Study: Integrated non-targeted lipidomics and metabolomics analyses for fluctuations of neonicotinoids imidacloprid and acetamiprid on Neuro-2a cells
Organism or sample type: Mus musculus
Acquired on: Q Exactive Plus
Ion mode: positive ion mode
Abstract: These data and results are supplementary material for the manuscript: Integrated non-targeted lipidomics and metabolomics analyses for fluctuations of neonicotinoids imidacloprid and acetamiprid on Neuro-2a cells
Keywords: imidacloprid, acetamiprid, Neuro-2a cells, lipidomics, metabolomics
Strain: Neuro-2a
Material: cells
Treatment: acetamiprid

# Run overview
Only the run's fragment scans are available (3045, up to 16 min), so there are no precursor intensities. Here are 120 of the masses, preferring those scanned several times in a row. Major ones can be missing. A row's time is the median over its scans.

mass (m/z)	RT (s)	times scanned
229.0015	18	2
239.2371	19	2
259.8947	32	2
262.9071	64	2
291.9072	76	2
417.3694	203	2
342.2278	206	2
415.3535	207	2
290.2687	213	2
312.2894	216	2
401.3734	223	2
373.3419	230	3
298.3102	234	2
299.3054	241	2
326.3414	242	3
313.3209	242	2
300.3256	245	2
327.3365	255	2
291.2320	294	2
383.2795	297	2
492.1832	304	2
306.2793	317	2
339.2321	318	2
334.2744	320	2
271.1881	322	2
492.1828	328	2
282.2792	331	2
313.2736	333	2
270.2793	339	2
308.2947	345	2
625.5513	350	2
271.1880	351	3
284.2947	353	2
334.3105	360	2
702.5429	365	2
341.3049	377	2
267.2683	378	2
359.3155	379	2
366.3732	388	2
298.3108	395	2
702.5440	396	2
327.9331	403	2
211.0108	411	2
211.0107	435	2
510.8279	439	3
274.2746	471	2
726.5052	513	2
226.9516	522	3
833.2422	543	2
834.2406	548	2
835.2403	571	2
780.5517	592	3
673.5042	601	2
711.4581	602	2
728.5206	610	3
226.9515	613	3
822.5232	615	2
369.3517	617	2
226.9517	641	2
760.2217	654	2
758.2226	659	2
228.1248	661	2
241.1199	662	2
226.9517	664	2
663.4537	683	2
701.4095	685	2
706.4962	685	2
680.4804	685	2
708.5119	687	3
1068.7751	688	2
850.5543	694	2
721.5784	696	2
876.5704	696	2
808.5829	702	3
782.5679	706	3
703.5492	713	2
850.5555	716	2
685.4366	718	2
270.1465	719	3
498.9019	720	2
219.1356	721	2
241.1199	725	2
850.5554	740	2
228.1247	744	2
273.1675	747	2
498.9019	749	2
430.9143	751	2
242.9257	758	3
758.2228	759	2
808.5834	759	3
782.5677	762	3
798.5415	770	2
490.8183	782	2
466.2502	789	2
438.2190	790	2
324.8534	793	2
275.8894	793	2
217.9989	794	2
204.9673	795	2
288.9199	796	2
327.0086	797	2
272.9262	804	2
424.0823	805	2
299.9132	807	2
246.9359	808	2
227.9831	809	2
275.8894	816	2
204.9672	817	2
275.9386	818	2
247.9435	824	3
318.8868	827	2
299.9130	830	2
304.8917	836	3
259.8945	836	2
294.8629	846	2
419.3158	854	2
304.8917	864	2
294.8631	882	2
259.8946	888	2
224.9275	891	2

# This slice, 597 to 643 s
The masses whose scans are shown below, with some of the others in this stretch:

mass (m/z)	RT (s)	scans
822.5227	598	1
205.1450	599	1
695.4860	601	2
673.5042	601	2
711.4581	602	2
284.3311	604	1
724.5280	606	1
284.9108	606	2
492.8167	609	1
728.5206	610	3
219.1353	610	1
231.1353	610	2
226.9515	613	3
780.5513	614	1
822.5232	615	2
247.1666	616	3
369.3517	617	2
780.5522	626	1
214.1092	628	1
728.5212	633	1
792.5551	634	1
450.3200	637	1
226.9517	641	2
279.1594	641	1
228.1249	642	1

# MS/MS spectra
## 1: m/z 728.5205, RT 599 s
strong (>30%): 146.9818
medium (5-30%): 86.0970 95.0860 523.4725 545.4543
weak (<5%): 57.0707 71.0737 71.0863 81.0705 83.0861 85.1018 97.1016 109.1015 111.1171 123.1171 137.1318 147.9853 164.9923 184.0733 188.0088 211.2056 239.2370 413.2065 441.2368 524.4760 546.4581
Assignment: Likely formula C38H76NO8P ([M+Na]+, ion C38H76NNaO8P+). (p = 0.92).
Assigned peaks: 545.4543 = C33H62NaO4+; 146.9818 = C2H5NaO4P+; 95.0860 = C7H11+; 86.0970 = C5H12N+; 71.0863 = C5H11+

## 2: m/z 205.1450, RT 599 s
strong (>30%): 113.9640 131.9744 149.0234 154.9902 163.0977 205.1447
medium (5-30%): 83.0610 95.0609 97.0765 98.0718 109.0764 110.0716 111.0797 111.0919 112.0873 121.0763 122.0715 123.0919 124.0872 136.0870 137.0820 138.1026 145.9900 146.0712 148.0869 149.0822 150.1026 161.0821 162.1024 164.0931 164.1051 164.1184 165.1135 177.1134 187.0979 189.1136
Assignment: Losses from the precursor: C2H4 to 177.1134, C3H6 to 163.0977. By mass alone: 164.1184 C9H14N3+, 162.1024 C9H12N3+, 150.1026 C8H12N3+, 148.0869 C8H10N3+, 146.0712 C8H8N3+, 138.1026 C7H12N3+, 136.0870 C7H10N3+, 124.0872 C6H10N3+, 123.0919 C7H11N2+, 122.0715 C6H8N3+, 121.0763 C7H9N2+, 112.0873 C5H10N3+, 111.0919 C6H11N2+, 110.0716 C5H8N3+, 109.0764 C6H9N2+, 98.0718 C4H8N3+, 97.0765 C5H9N2+, 95.0609 C5H7N2+, 83.0610 C4H7N2+. No confident formula. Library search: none.

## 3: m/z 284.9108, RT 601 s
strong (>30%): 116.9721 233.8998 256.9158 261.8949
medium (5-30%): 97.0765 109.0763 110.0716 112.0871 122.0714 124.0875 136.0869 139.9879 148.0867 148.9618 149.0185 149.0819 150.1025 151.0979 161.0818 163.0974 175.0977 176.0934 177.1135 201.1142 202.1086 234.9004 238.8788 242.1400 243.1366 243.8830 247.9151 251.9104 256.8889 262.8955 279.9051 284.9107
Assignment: Losses from the precursor: CO to 256.9158. No confident formula. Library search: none.

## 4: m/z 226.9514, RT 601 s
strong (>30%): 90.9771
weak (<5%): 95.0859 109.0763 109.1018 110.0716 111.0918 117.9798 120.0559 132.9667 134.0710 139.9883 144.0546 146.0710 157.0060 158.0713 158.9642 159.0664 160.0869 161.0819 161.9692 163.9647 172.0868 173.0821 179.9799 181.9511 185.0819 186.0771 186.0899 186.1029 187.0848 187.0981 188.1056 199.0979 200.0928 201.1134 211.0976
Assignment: Likely salt cluster ion. (p = 0.97)

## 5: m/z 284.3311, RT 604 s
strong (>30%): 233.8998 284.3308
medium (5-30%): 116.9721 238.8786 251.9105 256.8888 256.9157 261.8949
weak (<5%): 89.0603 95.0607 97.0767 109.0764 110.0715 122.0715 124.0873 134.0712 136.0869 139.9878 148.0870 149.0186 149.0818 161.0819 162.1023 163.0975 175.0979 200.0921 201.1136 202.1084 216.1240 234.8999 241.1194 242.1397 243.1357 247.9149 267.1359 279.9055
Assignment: No confident formula. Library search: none.

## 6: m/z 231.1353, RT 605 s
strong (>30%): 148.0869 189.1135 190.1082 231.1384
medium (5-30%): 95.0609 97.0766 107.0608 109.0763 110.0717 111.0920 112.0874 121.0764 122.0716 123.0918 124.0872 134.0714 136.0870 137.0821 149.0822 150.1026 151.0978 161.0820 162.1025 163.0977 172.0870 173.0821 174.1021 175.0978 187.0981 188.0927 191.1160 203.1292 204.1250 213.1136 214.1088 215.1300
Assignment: Losses from the precursor: NH3 to 214.1088, HCN to 204.1250. By mass alone: 172.0870 C10H10N3+, 162.1025 C9H12N3+, 150.1026 C8H12N3+, 148.0869 C8H10N3+, 136.0870 C7H10N3+, 134.0714 C7H8N3+, 124.0872 C6H10N3+, 123.0918 C7H11N2+, 122.0716 C6H8N3+, 112.0874 C5H10N3+, 111.0920 C6H11N2+, 110.0717 C5H8N3+, 109.0763 C6H9N2+, 97.0766 C5H9N2+, 95.0609 C5H7N2+. Often a marker: 110.0717 (histidine immonium); isomers are possible. No confident formula. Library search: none.

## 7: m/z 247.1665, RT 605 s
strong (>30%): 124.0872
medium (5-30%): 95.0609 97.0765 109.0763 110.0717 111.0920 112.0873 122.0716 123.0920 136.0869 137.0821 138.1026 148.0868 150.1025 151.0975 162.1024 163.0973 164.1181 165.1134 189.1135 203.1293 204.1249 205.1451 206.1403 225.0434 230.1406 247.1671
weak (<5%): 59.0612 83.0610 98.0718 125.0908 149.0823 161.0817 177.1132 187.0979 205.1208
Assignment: Ion formula probably C12H19N6+. (p = 0.58).
Assigned peaks: 247.1671 = C12H19N6+ precursor; 230.1406 = C12H16N5+ (loss of NH3); 206.1403 = C10H16N5+ (loss of C2H3N); 205.1451 = C11H17N4+ (loss of CH2N2); 205.1208 = C9H13N6+ (loss of C3H6); 204.1249 = C10H14N5+ (loss of C2H5N); 203.1293 = C11H15N4+ (loss of CH4N2); 189.1135 = C10H13N4+ (loss of C2H6N2); 165.1134 = C8H13N4+ (loss of C4H6N2); 164.1181 = C9H14N3+ (loss of C3H5N3); 162.1024 = C9H12N3+ (loss of C3H7N3); 151.0975 = C7H11N4+ (loss of C5H8N2); 150.1025 = C8H12N3+ (loss of C4H7N3); 148.0868 = C8H10N3+ (loss of C4H9N3); 138.1026 = C7H12N3+; 137.0821 = C6H9N4+; 136.0869 = C7H10N3+; 124.0872 = C6H10N3+; 123.0920 = C7H11N2+; 122.0716 = C6H8N3+; 112.0873 = C5H10N3+; 111.0920 = C6H11N2+; 110.0717 = C5H8N3+; 109.0763 = C6H9N2+; 98.0718 = C4H8N3+; 97.0765 = C5H9N2+; 95.0609 = C5H7N2+; 83.0610 = C4H7N2+; 59.0612 = C2H7N2+

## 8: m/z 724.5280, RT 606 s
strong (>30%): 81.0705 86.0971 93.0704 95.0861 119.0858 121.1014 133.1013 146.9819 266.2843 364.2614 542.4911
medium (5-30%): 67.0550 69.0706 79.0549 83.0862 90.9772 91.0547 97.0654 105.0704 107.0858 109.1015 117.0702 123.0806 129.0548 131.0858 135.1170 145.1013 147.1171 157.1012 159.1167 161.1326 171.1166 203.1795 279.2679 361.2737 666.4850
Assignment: Ion formula C41H75NO7P+; adduct and structure open. (p = 1.00). Likely class: Glycerophospholipids.
Assigned peaks: 364.2614 = C18H39NO4P+; 361.2737 = C23H37O3+; 266.2843 = C18H36N+; 203.1795 = C15H23+; 171.1166 = C13H15+; 161.1326 = C12H17+; 159.1167 = C12H15+; 157.1012 = C12H13+; 147.1171 = C11H15+; 145.1013 = C11H13+; 135.1170 = C10H15+; 133.1013 = C10H13+; 131.0858 = C10H11+; 129.0548 = C6H9O3+; 123.0806 = C8H11O+; 121.1014 = C9H13+; 119.0858 = C9H11+; 117.0702 = C9H9+; 109.1015 = C8H13+; 107.0858 = C8H11+; 105.0704 = C8H9+; 97.0654 = C6H9O+; 95.0861 = C7H11+; 93.0704 = C7H9+; 91.0547 = C7H7+; 86.0971 = C5H12N+; 83.0862 = C6H11+; 81.0705 = C6H9+; 79.0549 = C6H7+; 69.0706 = C5H9+; 67.0550 = C5H7+

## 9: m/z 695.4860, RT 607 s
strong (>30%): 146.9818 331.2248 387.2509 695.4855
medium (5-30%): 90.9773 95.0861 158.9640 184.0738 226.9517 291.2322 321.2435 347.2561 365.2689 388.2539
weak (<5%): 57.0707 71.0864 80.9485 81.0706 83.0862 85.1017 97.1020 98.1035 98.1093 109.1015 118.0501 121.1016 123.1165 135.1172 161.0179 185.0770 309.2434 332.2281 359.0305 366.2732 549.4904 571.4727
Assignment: Ion formula C41H68NaO7+; adduct and structure open. (p = 0.98).
Assigned peaks: 695.4855 = C41H68NaO7+ precursor; 387.2509 = C22H36NaO4+; 347.2561 = C20H36NaO3+; 331.2248 = C19H32NaO3+; 321.2435 = C20H33O3+; 309.2434 = C19H33O3+; 291.2322 = C19H31O2+; 121.1016 = C9H13+; 95.0861 = C7H11+; 83.0862 = C6H11+

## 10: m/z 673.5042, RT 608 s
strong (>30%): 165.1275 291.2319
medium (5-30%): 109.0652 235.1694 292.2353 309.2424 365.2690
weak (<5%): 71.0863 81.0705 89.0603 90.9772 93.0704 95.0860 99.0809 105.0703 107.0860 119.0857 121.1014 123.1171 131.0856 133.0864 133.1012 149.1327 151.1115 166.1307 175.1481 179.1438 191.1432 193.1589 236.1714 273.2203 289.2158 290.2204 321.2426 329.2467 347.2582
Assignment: Tentatively CCCCCc1cc(C)c(CCCCCCCCC(=O)OCC(CO)OC(=O)CCCCCCCCc2oc(CCCCC)cc2C)o1 or a related isomer (C41H68O7, [M+H]+). (p = 0.52). Likely class: Fatty Acyls.
Chance of each structure for C41H68O7 [M+H]+: 0.41 CCCCCc1cc(C)c(CCCCCCCCC(=O)OCC(CO)OC(=O)CCCCCCCCc2oc(CCCCC)cc2C)o1; 0.04 CCCCCc1cc(C)c(CCCCCCCCC(=O)OCC(CO)OC(=O)CCCCCCCCCCc2oc(CCC)cc2C)o1; 0.55 other
Assigned peaks: 365.2690 = C22H37O4+; 347.2582 = C22H35O3+; 309.2424 = C19H33O3+; 291.2319 = C19H31O2+; 235.1694 = C15H23O2+; 165.1275 = C11H17O+; 109.0652 = C7H9O+; 99.0809 = C6H11O+

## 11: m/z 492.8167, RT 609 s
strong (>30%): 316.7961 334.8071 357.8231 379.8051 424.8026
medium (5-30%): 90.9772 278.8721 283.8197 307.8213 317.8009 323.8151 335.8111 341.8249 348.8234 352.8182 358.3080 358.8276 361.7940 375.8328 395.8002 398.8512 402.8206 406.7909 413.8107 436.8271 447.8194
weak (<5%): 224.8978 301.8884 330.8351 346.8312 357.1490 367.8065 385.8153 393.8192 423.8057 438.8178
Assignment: Likely inorganic or metal-containing ion. (p = 0.80)

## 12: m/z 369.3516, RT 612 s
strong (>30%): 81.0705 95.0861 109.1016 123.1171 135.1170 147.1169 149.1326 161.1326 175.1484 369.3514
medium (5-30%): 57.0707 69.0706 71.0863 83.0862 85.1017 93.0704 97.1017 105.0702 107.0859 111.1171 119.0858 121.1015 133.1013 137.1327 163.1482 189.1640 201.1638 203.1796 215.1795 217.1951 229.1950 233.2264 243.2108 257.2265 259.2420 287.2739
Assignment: Ion formula C27H45+; adduct and structure open. (p = 1.00).
Assigned peaks: 369.3514 = C27H45+ precursor; 287.2739 = C21H35+ (loss of C6H10); 259.2420 = C19H31+; 257.2265 = C19H29+; 243.2108 = C18H27+; 233.2264 = C17H29+; 229.1950 = C17H25+; 217.1951 = C16H25+; 215.1795 = C16H23+; 203.1796 = C15H23+; 201.1638 = C15H21+; 189.1640 = C14H21+; 175.1484 = C13H19+; 163.1482 = C12H19+; 161.1326 = C12H17+; 149.1326 = C11H17+; 147.1169 = C11H15+; 137.1327 = C10H17+; 135.1170 = C10H15+; 133.1013 = C10H13+; 123.1171 = C9H15+; 121.1015 = C9H13+; 119.0858 = C9H11+; 111.1171 = C8H15+; 109.1016 = C8H13+; 107.0859 = C8H11+; 105.0702 = C8H9+; 97.1017 = C7H13+; 95.0861 = C7H11+; 93.0704 = C7H9+; 85.1017 = C6H13+; 83.0862 = C6H11+; 81.0705 = C6H9+; 71.0863 = C5H11+; 69.0706 = C5H9+; 57.0707 = C4H9+

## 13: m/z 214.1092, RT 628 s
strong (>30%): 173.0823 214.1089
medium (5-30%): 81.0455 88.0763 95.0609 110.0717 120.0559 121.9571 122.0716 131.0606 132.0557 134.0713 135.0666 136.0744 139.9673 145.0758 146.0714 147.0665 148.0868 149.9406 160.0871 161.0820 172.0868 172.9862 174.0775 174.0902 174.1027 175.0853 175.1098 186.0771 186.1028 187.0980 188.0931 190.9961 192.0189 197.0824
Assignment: Ion formula probably C11H12N5+. Another ion of the same compound would help confirm this. (p = 0.64).
Assigned peaks: 214.1089 = C11H12N5+ precursor; 197.0824 = C11H9N4+ (loss of NH3); 188.0931 = C9H10N5+ (loss of C2H2); 187.0980 = C10H11N4+ (loss of HCN); 186.0771 = C9H8N5+ (loss of C2H4); 175.0853 = C8H9N5+•; 174.1027 = C10H12N3+ (loss of CN2); 174.0902 = C9H10N4+•; 174.0775 = C8H8N5+ (loss of C3H4); 173.0823 = C9H9N4+ (loss of C2H3N); 172.0868 = C10H10N3+ (loss of CH2N2); 161.0820 = C8H9N4+ (loss of C3H3N); 160.0871 = C9H10N3+ (loss of C2H2N2); 148.0868 = C8H10N3+ (loss of C3H2N2); 147.0665 = C7H7N4+ (loss of C4H5N); 146.0714 = C8H8N3+ (loss of C3H4N2); 145.0758 = C9H9N2+ (loss of C2H3N3); 136.0744 = C6H8N4+•; 135.0666 = C6H7N4+ (loss of C5H5N); 134.0713 = C7H8N3+ (loss of C4H4N2); 132.0557 = C7H6N3+ (loss of C4H6N2); 131.0606 = C8H7N2+ (loss of C3H5N3); 122.0716 = C6H8N3+ (loss of C5H4N2); 120.0559 = C6H6N3+ (loss of C5H6N2); 110.0717 = C5H8N3+; 95.0609 = C5H7N2+; 81.0455 = C4H5N2+

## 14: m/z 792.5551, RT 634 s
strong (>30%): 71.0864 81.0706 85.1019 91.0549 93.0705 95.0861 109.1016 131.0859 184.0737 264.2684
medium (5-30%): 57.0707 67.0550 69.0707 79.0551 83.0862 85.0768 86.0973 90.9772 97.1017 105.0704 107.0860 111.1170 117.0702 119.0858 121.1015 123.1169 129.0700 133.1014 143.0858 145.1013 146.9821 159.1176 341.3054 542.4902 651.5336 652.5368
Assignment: Ion formula C45H79NO8P+; adduct and structure open. (p = 0.99).
Assigned peaks: 341.3054 = C21H41O3+; 264.2684 = C18H34N+; 184.0737 = C5H15NO4P+; 159.1176 = C12H15+; 145.1013 = C11H13+; 143.0858 = C11H11+; 133.1014 = C10H13+; 131.0859 = C10H11+; 129.0700 = C10H9+; 123.1169 = C9H15+; 121.1015 = C9H13+; 119.0858 = C9H11+; 117.0702 = C9H9+; 111.1170 = C8H15+; 109.1016 = C8H13+; 107.0860 = C8H11+; 105.0704 = C8H9+; 97.1017 = C7H13+; 95.0861 = C7H11+; 93.0705 = C7H9+; 91.0549 = C7H7+; 86.0973 = C5H12N+; 85.1019 = C6H13+; 83.0862 = C6H11+; 81.0706 = C6H9+; 79.0551 = C6H7+; 71.0864 = C5H11+; 69.0707 = C5H9+; 67.0550 = C5H7+; 57.0707 = C4H9+

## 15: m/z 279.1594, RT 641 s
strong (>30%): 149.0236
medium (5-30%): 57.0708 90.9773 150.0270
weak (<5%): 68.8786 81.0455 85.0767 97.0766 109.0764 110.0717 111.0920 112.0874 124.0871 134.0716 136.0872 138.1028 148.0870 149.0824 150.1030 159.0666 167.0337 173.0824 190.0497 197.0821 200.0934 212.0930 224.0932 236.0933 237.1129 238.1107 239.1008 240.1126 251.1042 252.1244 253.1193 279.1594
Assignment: Likely formula C16H22O4 ([M+H]+, ion C16H23O4+). (p = 0.95). Likely class: Benzene and substituted derivatives.
Chance of each structure for C16H22O4 [M+H]+: 0.10 Diisobutyl phthalate, CC(C)COC(=O)c1ccccc1C(=O)OCC(C)C; 0.06 Octyl hydrogen phthalate, CCCCCCCCOC(=O)c1ccccc1C(=O)O; 0.05 CC(C)COC(=O)c1ccccc1C(=O)OC(C)(C)C; 0.03 Dibutyl phthalate, CCCCOC(=O)c1ccccc1C(=O)OCCCC; 0.76 other
Assigned peaks: 279.1594 = C16H23O4+ precursor; 149.0236 = C8H5O3+; 57.0708 = C4H9+

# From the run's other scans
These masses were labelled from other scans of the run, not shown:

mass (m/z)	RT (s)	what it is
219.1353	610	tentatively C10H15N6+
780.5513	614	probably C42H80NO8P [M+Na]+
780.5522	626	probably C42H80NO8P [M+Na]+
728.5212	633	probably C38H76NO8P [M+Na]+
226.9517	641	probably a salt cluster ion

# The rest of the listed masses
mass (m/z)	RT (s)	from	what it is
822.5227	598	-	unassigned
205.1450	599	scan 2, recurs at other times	unassigned (perhaps background, or a peak's tail)
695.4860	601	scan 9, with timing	probably [M+Na]+ of the molecule that gives 673.5042 (C41H68O7)
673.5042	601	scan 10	tentatively CCCCCc1cc(C)c(CCCCCCCCC(=O)OCC(CO)OC(=O)CCCCCCCCc2oc(CCCCC)cc2C)o1 or an isomer, C41H68O7 [M+H]+
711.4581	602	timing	probably [M+K]+ of the molecule that gives 673.5042 (C41H68O7)
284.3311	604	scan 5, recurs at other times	unassigned (perhaps background, or a peak's tail)
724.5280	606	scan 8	C41H75NO7P+
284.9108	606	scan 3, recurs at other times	unassigned (perhaps background, or a peak's tail)
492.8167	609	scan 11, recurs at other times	probably an inorganic or metal-containing ion (perhaps background, or a peak's tail)
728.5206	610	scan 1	probably C38H76NO8P [M+Na]+
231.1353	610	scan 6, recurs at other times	unassigned (perhaps background, or a peak's tail)
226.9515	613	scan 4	probably a salt cluster ion
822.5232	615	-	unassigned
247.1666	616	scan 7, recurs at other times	tentatively C12H19N6+ (perhaps background, or a peak's tail)
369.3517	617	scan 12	C27H45+
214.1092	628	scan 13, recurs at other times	tentatively C11H12N5+ (perhaps background, or a peak's tail)
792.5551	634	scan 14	C45H79NO8P+
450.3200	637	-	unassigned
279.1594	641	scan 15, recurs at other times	probably C16H22O4 [M+H]+ (perhaps background, or a peak's tail)
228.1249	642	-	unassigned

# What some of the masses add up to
- At 601 s, 3 masses probably come from one molecule, tentatively CCCCCc1cc(C)c(CCCCCCCCC(=O)OCC(CO)OC(=O)CCCCCCCCc2oc(CCCCC)cc2C)o1 or an isomer (C41H68O7): 673.5042 [M+H]+, 695.4860 [M+Na]+ and 711.4581 [M+K]+.